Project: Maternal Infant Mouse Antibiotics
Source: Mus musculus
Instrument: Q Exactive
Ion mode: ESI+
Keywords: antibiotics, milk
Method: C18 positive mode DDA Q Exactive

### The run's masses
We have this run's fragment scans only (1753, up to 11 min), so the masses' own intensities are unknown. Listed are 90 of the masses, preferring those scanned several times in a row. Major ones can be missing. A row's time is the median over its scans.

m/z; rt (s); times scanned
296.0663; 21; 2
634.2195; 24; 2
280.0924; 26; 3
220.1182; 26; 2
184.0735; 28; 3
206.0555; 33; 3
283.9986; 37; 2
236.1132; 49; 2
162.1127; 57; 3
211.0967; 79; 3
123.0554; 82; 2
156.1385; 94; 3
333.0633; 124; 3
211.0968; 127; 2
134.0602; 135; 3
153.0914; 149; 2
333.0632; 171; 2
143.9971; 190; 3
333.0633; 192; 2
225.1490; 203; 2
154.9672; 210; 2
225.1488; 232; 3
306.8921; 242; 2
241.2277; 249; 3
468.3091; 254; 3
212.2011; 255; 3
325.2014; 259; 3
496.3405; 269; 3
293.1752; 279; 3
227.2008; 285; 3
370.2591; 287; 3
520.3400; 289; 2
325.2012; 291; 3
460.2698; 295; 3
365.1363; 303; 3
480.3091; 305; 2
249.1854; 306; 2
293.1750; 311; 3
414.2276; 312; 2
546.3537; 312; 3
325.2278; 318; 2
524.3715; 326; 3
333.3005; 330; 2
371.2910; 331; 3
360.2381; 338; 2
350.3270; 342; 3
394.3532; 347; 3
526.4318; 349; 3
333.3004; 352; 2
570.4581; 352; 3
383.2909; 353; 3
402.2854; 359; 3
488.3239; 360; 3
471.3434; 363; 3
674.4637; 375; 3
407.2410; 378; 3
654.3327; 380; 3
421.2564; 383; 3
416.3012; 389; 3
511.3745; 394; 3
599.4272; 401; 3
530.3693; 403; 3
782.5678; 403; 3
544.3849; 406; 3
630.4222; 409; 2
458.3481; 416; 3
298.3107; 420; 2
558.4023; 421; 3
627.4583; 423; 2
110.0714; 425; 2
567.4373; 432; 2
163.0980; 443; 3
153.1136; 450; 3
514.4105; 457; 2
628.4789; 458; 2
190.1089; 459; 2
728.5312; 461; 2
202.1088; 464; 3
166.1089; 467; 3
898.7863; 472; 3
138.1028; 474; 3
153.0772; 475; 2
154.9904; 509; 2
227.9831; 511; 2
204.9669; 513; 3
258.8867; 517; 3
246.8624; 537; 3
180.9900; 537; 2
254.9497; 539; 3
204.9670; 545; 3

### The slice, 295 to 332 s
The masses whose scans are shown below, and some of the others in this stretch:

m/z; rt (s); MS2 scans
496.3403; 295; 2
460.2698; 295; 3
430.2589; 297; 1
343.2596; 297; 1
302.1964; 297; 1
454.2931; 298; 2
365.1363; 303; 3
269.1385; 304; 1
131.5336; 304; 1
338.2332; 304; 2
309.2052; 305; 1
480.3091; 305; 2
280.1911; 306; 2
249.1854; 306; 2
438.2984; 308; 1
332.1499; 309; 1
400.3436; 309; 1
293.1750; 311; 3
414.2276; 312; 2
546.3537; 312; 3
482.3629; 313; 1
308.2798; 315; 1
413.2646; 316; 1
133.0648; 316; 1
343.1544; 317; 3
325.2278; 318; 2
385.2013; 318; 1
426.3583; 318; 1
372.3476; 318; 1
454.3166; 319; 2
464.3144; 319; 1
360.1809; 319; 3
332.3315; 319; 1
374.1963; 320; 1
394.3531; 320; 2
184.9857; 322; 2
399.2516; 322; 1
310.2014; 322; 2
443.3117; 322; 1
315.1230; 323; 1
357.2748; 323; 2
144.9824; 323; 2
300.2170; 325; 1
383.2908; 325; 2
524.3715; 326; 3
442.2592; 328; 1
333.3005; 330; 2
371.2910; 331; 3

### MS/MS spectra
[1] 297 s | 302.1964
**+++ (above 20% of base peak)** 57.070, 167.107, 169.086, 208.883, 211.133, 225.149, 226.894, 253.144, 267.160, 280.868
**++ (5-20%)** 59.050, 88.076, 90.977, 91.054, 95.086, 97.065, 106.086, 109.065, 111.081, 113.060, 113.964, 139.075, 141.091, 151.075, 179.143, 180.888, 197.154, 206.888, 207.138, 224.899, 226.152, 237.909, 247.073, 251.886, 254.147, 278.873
Ion C15H28NO5+, likely [M+NH4]+ of C15H24O5; structure open. Confidence 0.97.
Fragment ions:
- 57.070 C4H9+
- 59.050 C3H7O+
- 91.054 C7H7+
- 95.086 C7H11+
- 97.065 C6H9O+
- 109.065 C7H9O+
- 111.081 C7H11O+
- 113.060 C6H9O2+
- 139.075 C8H11O2+
- 141.091 C8H13O2+
- 151.075 C9H11O2+
- 167.107 C10H15O2+
- 169.086 C9H13O3+
- 179.143 C12H19O+
- 197.154 C12H21O2+
- 207.138 C13H19O2+
- 211.133 C12H19O3+ (C3H9NO2 lost)
- 225.149 C13H21O3+ (C2H7NO2 lost)
- 253.144 C14H21O4+
- 267.160 C15H23O4+ (H2O + NH3 lost)

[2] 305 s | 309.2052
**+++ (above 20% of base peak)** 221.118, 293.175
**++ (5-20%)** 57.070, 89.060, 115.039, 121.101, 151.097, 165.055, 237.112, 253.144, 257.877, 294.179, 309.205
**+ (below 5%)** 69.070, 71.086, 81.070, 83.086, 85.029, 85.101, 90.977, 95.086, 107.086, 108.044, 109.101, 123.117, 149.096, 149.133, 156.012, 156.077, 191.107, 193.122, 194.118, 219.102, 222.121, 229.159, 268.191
Mass differences fit C4H8 to 253.144. Fragments with one fitting formula: 151.097 C6H15O4+, 121.101 C9H13+, 115.039 C5H7O3+, 89.060 C4H9O2+, 57.070 C4H9+. No confident formula. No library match.

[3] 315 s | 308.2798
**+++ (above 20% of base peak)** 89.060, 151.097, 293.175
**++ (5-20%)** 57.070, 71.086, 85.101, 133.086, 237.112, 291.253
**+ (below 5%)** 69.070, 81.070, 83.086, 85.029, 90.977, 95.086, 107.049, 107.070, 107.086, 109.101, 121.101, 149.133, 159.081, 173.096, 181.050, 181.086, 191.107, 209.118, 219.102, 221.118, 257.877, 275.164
Composition C16H38NO4+; not identified further. Confidence 0.98.
Fragment ions:
- 57.070 C4H9+
- 71.086 C5H11+
- 85.101 C6H13+
- 151.097 C6H15O4+
- 291.253 C16H35O4+ (NH3 lost)

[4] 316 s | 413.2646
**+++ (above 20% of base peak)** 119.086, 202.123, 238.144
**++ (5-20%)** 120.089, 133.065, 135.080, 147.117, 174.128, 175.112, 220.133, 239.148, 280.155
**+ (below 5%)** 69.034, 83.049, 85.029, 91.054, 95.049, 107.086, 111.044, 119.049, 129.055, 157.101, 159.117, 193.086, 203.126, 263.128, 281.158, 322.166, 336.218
Tentative composition C21H37N2O6+. Confidence 0.52.
Fragment ions:
- 107.086 C8H11+
- 111.044 C6H7O2+
- 119.086 C9H11+
- 133.065 C9H9O+
- 135.080 C9H11O+
- 147.117 C11H15+
- 174.128 C12H16N+
- 175.112 C12H15O+
- 202.123 C13H16NO+
- 220.133 C13H18NO2+
- 238.144 C13H20NO3+
- 280.155 C15H22NO4+

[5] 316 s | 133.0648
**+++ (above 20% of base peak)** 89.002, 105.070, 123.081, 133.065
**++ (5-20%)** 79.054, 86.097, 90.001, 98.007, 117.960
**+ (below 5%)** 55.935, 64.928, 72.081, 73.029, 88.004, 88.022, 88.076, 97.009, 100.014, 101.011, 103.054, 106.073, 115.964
Mass differences fit CO to 105.070. Fragments with one fitting formula: 105.070 C8H9+, 103.054 C8H7+, 86.097 C5H12N+, 79.054 C6H7+, 72.081 C4H10N+. No confident formula. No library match.

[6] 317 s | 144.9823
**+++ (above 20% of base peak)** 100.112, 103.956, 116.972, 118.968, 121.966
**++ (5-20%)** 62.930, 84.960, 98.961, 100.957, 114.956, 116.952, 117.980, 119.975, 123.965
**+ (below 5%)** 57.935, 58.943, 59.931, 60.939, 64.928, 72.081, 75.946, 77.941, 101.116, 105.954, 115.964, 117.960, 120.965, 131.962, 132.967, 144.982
Reads as inorganic or metal-containing ion. Confidence 0.80.

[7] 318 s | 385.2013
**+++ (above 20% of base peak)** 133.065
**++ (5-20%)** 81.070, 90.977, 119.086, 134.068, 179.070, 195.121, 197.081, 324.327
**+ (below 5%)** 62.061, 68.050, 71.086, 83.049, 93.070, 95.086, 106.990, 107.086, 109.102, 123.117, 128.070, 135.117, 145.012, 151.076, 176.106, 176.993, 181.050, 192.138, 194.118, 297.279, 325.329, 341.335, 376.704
Ion C23H29O5+, likely [M+H]+ of C23H28O5; structure open. Confidence 0.77.
Candidates for C23H28O5 [M+H]+, with the chance of each:
- Cc1ccc(C2OC(CO)C3OC(c4ccc(C)c(C)c4)OCC3O2)cc1C: 0.16
- 1,7-bis(3,4-dimethylphenyl)hepta-1,6-diene-2,3,4,5,6-pentol, Cc1ccc(C=C(O)C(O)C(O)C(O)C(O)=Cc2ccc(C)c(C)c2)cc1C: 0.04
- something else: 0.80
Fragment ions:
- 81.070 C6H9+
- 109.102 C8H13+
- 119.086 C9H11+
- 133.065 C9H9O+
- 179.070 C10H11O3+
- 197.081 C10H13O4+

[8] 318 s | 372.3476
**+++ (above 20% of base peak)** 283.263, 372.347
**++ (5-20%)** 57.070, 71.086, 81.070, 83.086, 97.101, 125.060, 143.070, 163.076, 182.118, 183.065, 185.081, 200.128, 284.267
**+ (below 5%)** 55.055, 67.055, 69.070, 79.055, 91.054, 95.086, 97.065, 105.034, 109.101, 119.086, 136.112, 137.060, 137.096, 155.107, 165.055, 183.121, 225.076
[M]+ of C22H46NO3; probably 2-hexadecanoyloxyethyl-(2-hydroxyethyl)-dimethylazanium, CCCCCCCCCCCCCCCC(=O)OCC[N+](C)(C)CCO or a near isomer. A better scan would help confirm this. Confidence 0.74.
Fragment ions:
- 57.070 C4H9+
- 69.070 C5H9+
- 71.086 C5H11+
- 81.070 C6H9+
- 83.086 C6H11+
- 97.101 C7H13+
- 125.060 C7H9O2+
- 136.112 C9H14N+
- 143.070 C7H11O3+
- 155.107 C9H15O2+
- 283.263 C18H35O2+ (C4H11NO lost)
- 372.347 precursor

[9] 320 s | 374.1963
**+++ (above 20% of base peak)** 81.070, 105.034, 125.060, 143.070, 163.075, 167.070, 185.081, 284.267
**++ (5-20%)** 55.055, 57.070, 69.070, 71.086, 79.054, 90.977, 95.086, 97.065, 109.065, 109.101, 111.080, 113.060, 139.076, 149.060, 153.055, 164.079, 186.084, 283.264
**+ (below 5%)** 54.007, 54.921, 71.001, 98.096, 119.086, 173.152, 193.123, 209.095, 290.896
Tentative composition C21H28NO5+. Confidence 0.74.
Fragment ions:
- 55.055 C4H7+
- 57.070 C4H9+
- 69.070 C5H9+
- 71.086 C5H11+
- 79.054 C6H7+
- 81.070 C6H9+
- 95.086 C7H11+
- 97.065 C6H9O+
- 105.034 C7H5O+
- 109.065 C7H9O+
- 109.101 C8H13+
- 111.080 C7H11O+
- 113.060 C6H9O2+
- 119.086 C9H11+
- 125.060 C7H9O2+
- 139.076 C8H11O2+
- 143.070 C7H11O3+
- 149.060 C9H9O2+
- 153.055 C8H9O3+
- 163.075 C10H11O2+
- 167.070 C9H11O3+
- 185.081 C9H13O4+
- 193.123 C12H17O2+
- 209.095 C15H13O+

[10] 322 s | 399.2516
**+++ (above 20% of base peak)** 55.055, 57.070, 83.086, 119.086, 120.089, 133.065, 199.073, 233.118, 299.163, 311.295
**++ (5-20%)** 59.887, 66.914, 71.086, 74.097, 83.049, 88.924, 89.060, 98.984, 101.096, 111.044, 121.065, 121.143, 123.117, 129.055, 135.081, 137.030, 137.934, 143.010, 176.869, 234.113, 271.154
[M+H]+ of C18H39O7P; best candidate, uncertain: Tri(butoxyethyl)phosphate, CCCCOCCOP(=O)(OCCOCCCC)OCCOCCCC. Confidence 0.57.
Candidates for C18H39O7P [M+H]+, with the chance of each:
- Tri(butoxyethyl)phosphate, CCCCOCCOP(=O)(OCCOCCCC)OCCOCCCC: 0.57
- something else: 0.43
Fragment ions:
- 55.055 C4H7+
- 57.070 C4H9+
- 71.086 C5H11+
- 83.049 C5H7O+
- 83.086 C6H11+
- 89.060 C4H9O2+
- 98.984 H4O4P+
- 101.096 C6H13O+
- 111.044 C6H7O2+
- 119.086 C9H11+
- 121.065 C8H9O+
- 123.117 C9H15+
- 129.055 C6H9O3+
- 133.065 C9H9O+
- 135.081 C9H11O+
- 143.010 C2H8O5P+
- 199.073 C6H16O5P+
- 299.163 C12H28O6P+

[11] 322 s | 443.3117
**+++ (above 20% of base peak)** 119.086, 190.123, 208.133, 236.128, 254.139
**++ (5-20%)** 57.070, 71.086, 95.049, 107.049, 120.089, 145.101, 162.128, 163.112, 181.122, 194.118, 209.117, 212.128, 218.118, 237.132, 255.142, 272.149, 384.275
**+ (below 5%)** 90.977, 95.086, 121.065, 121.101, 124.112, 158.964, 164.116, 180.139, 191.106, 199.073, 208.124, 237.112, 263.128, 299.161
Tentative formulas, best first: C23H43N2O6+, score 0.57. Under C23H43N2O6+: peaks explained: 384.275 C21H38NO5+, 272.149 C13H22NO5+, 254.139 C13H20NO4+, 237.112 C13H17O4+, 236.128 C13H18NO3+, 218.118 C13H16NO2+, 212.128 C11H18NO3+, 209.117 C12H17O3+, 208.133 C12H18NO2+, 194.118 C11H16NO2+, 190.123 C12H16NO+, 181.122 C11H17O2+, 163.112 C11H15O+, 162.128 C11H16N+, 145.101 C11H13+, 119.086 C9H11+, 107.049 C7H7O+, 95.049 C6H7O+, 71.086 C5H11+, 57.070 C4H9+. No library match.

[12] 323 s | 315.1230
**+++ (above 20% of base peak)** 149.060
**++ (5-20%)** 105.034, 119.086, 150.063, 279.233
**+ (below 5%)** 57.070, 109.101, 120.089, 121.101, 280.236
[M+H]+ of C18H18O5, probably Diethylene glycol dibenzoate, O=C(OCCOCCOC(=O)c1ccccc1)c1ccccc1. Confidence 0.81.
Candidates for C18H18O5 [M+H]+, with the chance of each:
- Diethylene glycol dibenzoate, O=C(OCCOCCOC(=O)c1ccccc1)c1ccccc1: 0.81
- something else: 0.19
Fragment ions:
- 105.034 C7H5O+ benzoyl
- 119.086 C9H11+
- 149.060 C9H9O2+ (piece *CCOC(=O)c1ccccc1)

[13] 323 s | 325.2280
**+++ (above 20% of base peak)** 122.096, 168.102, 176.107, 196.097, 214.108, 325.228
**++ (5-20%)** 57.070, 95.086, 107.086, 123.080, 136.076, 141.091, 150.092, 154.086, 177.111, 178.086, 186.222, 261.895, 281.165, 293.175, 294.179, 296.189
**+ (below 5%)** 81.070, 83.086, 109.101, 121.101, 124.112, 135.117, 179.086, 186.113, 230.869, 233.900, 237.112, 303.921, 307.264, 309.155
Composition C21H29N2O+; not identified further.

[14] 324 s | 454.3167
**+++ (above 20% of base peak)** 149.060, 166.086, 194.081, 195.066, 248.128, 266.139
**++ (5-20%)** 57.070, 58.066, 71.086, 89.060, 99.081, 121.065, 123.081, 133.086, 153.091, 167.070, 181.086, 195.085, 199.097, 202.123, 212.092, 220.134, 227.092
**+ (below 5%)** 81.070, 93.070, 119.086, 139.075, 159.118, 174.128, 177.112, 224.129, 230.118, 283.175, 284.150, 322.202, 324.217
Tentative formulas, best first: C25H44NO6+, score 0.88. Under C25H44NO6+: fragment formulas: 324.217 C18H30NO4+, 284.150 C14H22NO5+, 266.139 C14H20NO4+, 248.128 C14H18NO3+, 230.118 C14H16NO2+, 227.092 C11H15O5+, 224.129 C12H18NO3+, 220.134 C13H18NO2+, 212.092 C10H14NO4+, 202.123 C13H16NO+, 199.097 C10H15O4+, 195.066 C10H11O4+, 194.081 C10H12NO3+, 181.086 C10H13O3+, 167.070 C9H11O3+, 166.086 C9H12NO2+, 153.091 C9H13O2+, 149.060 C9H9O2+, 139.075 C8H11O2+, 123.081 C8H11O+, 121.065 C8H9O+, 99.081 C6H11O+, 93.070 C7H9+, 71.086 C5H11+, 58.066 C3H8N+, 57.070 C4H9+. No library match.

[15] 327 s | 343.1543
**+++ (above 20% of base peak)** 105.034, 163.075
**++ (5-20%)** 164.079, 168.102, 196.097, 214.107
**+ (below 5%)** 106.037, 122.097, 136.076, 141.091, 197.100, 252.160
[M+H]+ of C20H22O5; probably Di(propylene glycol) dibenzoate, CC(COCC(C)OC(=O)c1ccccc1)OC(=O)c1ccccc1 or a near isomer. Confidence 0.90.
Candidates for C20H22O5 [M+H]+, with the chance of each:
- Di(propylene glycol) dibenzoate, CC(COCC(C)OC(=O)c1ccccc1)OC(=O)c1ccccc1: 0.48
- 2-(2-benzoyloxypropoxy)propyl benzoate, CC(COC(=O)c1ccccc1)OCC(C)OC(=O)c1ccccc1: 0.16
- 3-(3-benzoyloxypropoxy)propyl benzoate, O=C(OCCCOCCCOC(=O)c1ccccc1)c1ccccc1: 0.05
- 2-(1-benzoyloxypropan-2-yloxy)propyl benzoate, CC(COC(=O)c1ccccc1)OC(C)COC(=O)c1ccccc1: 0.05
- something else: 0.26
Fragment ions:
- 105.034 C7H5O+
- 163.075 C10H11O2+

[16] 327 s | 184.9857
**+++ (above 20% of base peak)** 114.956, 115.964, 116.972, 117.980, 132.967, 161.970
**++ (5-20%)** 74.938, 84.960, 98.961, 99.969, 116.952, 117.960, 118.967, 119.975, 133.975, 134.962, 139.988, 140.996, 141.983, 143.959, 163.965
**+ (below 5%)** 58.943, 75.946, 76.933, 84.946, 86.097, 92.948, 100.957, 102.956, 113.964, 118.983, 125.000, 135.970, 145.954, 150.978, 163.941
Reads as inorganic or metal-containing ion. Confidence 0.80.

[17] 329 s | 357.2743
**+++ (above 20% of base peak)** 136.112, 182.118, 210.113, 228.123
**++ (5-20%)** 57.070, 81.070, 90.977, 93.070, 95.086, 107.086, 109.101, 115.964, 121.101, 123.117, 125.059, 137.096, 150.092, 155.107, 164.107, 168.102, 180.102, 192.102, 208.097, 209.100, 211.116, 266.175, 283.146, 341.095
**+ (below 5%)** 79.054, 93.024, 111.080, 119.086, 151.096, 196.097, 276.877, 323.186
Ion C19H37N2O4+, likely [M+NH4]+ of C19H33NO4; structure open. Confidence 0.95.
Fragment ions:
- 57.070 C4H9+
- 79.054 C6H7+
- 81.070 C6H9+
- 93.070 C7H9+
- 95.086 C7H11+
- 107.086 C8H11+
- 109.101 C8H13+
- 111.080 C7H11O+
- 119.086 C9H11+
- 121.101 C9H13+
- 123.117 C9H15+
- 125.059 C7H9O2+
- 136.112 C9H14N+
- 137.096 C9H13O+
- 150.092 C9H12NO+
- 155.107 C9H15O2+
- 164.107 C10H14NO+
- 168.102 C9H14NO2+
- 180.102 C10H14NO2+
- 182.118 C10H16NO2+
- 192.102 C11H14NO2+
- 196.097 C10H14NO3+
- 228.123 C11H18NO4+

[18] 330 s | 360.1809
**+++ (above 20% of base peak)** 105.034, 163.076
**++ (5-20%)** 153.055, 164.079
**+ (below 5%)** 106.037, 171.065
[M+NH4]+ of C20H22O5; best candidate, uncertain: Di(propylene glycol) dibenzoate, CC(COCC(C)OC(=O)c1ccccc1)OC(=O)c1ccccc1. Confidence 0.63. Likely class: Benzene and substituted derivatives.
Candidates for C20H22O5 [M+NH4]+, with the chance of each:
- Di(propylene glycol) dibenzoate, CC(COCC(C)OC(=O)c1ccccc1)OC(=O)c1ccccc1: 0.63
- 2-(2-benzoyloxypropoxy)propyl benzoate, CC(COC(=O)c1ccccc1)OCC(C)OC(=O)c1ccccc1: 0.14
- 2-(1-benzoyloxypropan-2-yloxy)propyl benzoate, CC(COC(=O)c1ccccc1)OC(C)COC(=O)c1ccccc1: 0.06
- 3-(3-benzoyloxypropoxy)propyl benzoate, O=C(OCCCOCCCOC(=O)c1ccccc1)c1ccccc1: 0.04
- something else: 0.13
Fragment ions:
- 105.034 C7H5O+
- 153.055 C8H9O3+
- 163.076 C10H11O2+

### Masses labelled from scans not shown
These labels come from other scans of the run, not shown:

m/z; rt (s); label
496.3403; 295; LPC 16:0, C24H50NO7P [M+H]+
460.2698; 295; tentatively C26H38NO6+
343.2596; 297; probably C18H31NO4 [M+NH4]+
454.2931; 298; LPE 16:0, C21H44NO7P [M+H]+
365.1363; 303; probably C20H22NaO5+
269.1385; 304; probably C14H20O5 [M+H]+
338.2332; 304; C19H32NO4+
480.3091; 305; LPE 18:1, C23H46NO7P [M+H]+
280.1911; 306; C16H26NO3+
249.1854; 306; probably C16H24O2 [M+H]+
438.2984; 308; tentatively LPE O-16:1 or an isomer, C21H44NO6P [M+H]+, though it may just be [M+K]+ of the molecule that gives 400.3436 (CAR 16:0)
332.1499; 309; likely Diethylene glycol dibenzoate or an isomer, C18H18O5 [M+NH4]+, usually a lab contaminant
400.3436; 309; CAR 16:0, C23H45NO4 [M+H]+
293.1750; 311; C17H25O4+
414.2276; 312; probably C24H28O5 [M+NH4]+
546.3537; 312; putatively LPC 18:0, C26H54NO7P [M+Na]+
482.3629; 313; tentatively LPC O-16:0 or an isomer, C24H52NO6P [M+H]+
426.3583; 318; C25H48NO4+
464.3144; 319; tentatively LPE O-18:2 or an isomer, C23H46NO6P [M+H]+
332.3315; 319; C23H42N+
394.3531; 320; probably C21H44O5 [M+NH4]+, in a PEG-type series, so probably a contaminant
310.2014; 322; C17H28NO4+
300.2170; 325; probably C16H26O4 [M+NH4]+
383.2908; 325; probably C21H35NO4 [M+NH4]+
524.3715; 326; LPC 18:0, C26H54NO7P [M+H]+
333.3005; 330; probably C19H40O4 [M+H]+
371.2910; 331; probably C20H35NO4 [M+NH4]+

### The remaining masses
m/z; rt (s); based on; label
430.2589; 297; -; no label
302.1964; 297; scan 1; probably C15H24O5 [M+NH4]+
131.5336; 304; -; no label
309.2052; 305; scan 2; no label
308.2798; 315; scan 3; C16H38NO4+
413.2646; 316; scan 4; tentatively C21H37N2O6+
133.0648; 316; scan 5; no label
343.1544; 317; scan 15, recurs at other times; likely Di(propylene glycol) dibenzoate or an isomer, C20H22O5 [M+H]+, usually a lab contaminant (perhaps background, or a peak's tail)
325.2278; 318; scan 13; probably C21H29N2O+
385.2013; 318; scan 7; probably C23H28O5 [M+H]+
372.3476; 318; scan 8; likely 2-hexadecanoyloxyethyl-(2-hydroxyethyl)-dimethylazanium or an isomer, C22H46NO3 [M]+
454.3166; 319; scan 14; no label
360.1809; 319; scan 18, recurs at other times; tentatively Di(propylene glycol) dibenzoate, C20H22O5 [M+NH4]+, usually a lab contaminant (perhaps background, or a peak's tail)
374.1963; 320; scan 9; tentatively C21H28NO5+
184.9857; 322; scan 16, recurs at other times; probably an inorganic or metal-containing ion (perhaps background, or a peak's tail)
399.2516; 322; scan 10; tentatively Tri(butoxyethyl)phosphate, C18H39O7P [M+H]+, usually a lab contaminant
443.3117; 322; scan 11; no label
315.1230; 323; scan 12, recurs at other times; likely Diethylene glycol dibenzoate, C18H18O5 [M+H]+, usually a lab contaminant (perhaps background, or a peak's tail)
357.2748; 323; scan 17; probably C19H33NO4 [M+NH4]+
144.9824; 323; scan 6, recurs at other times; probably an inorganic or metal-containing ion (perhaps background, or a peak's tail)
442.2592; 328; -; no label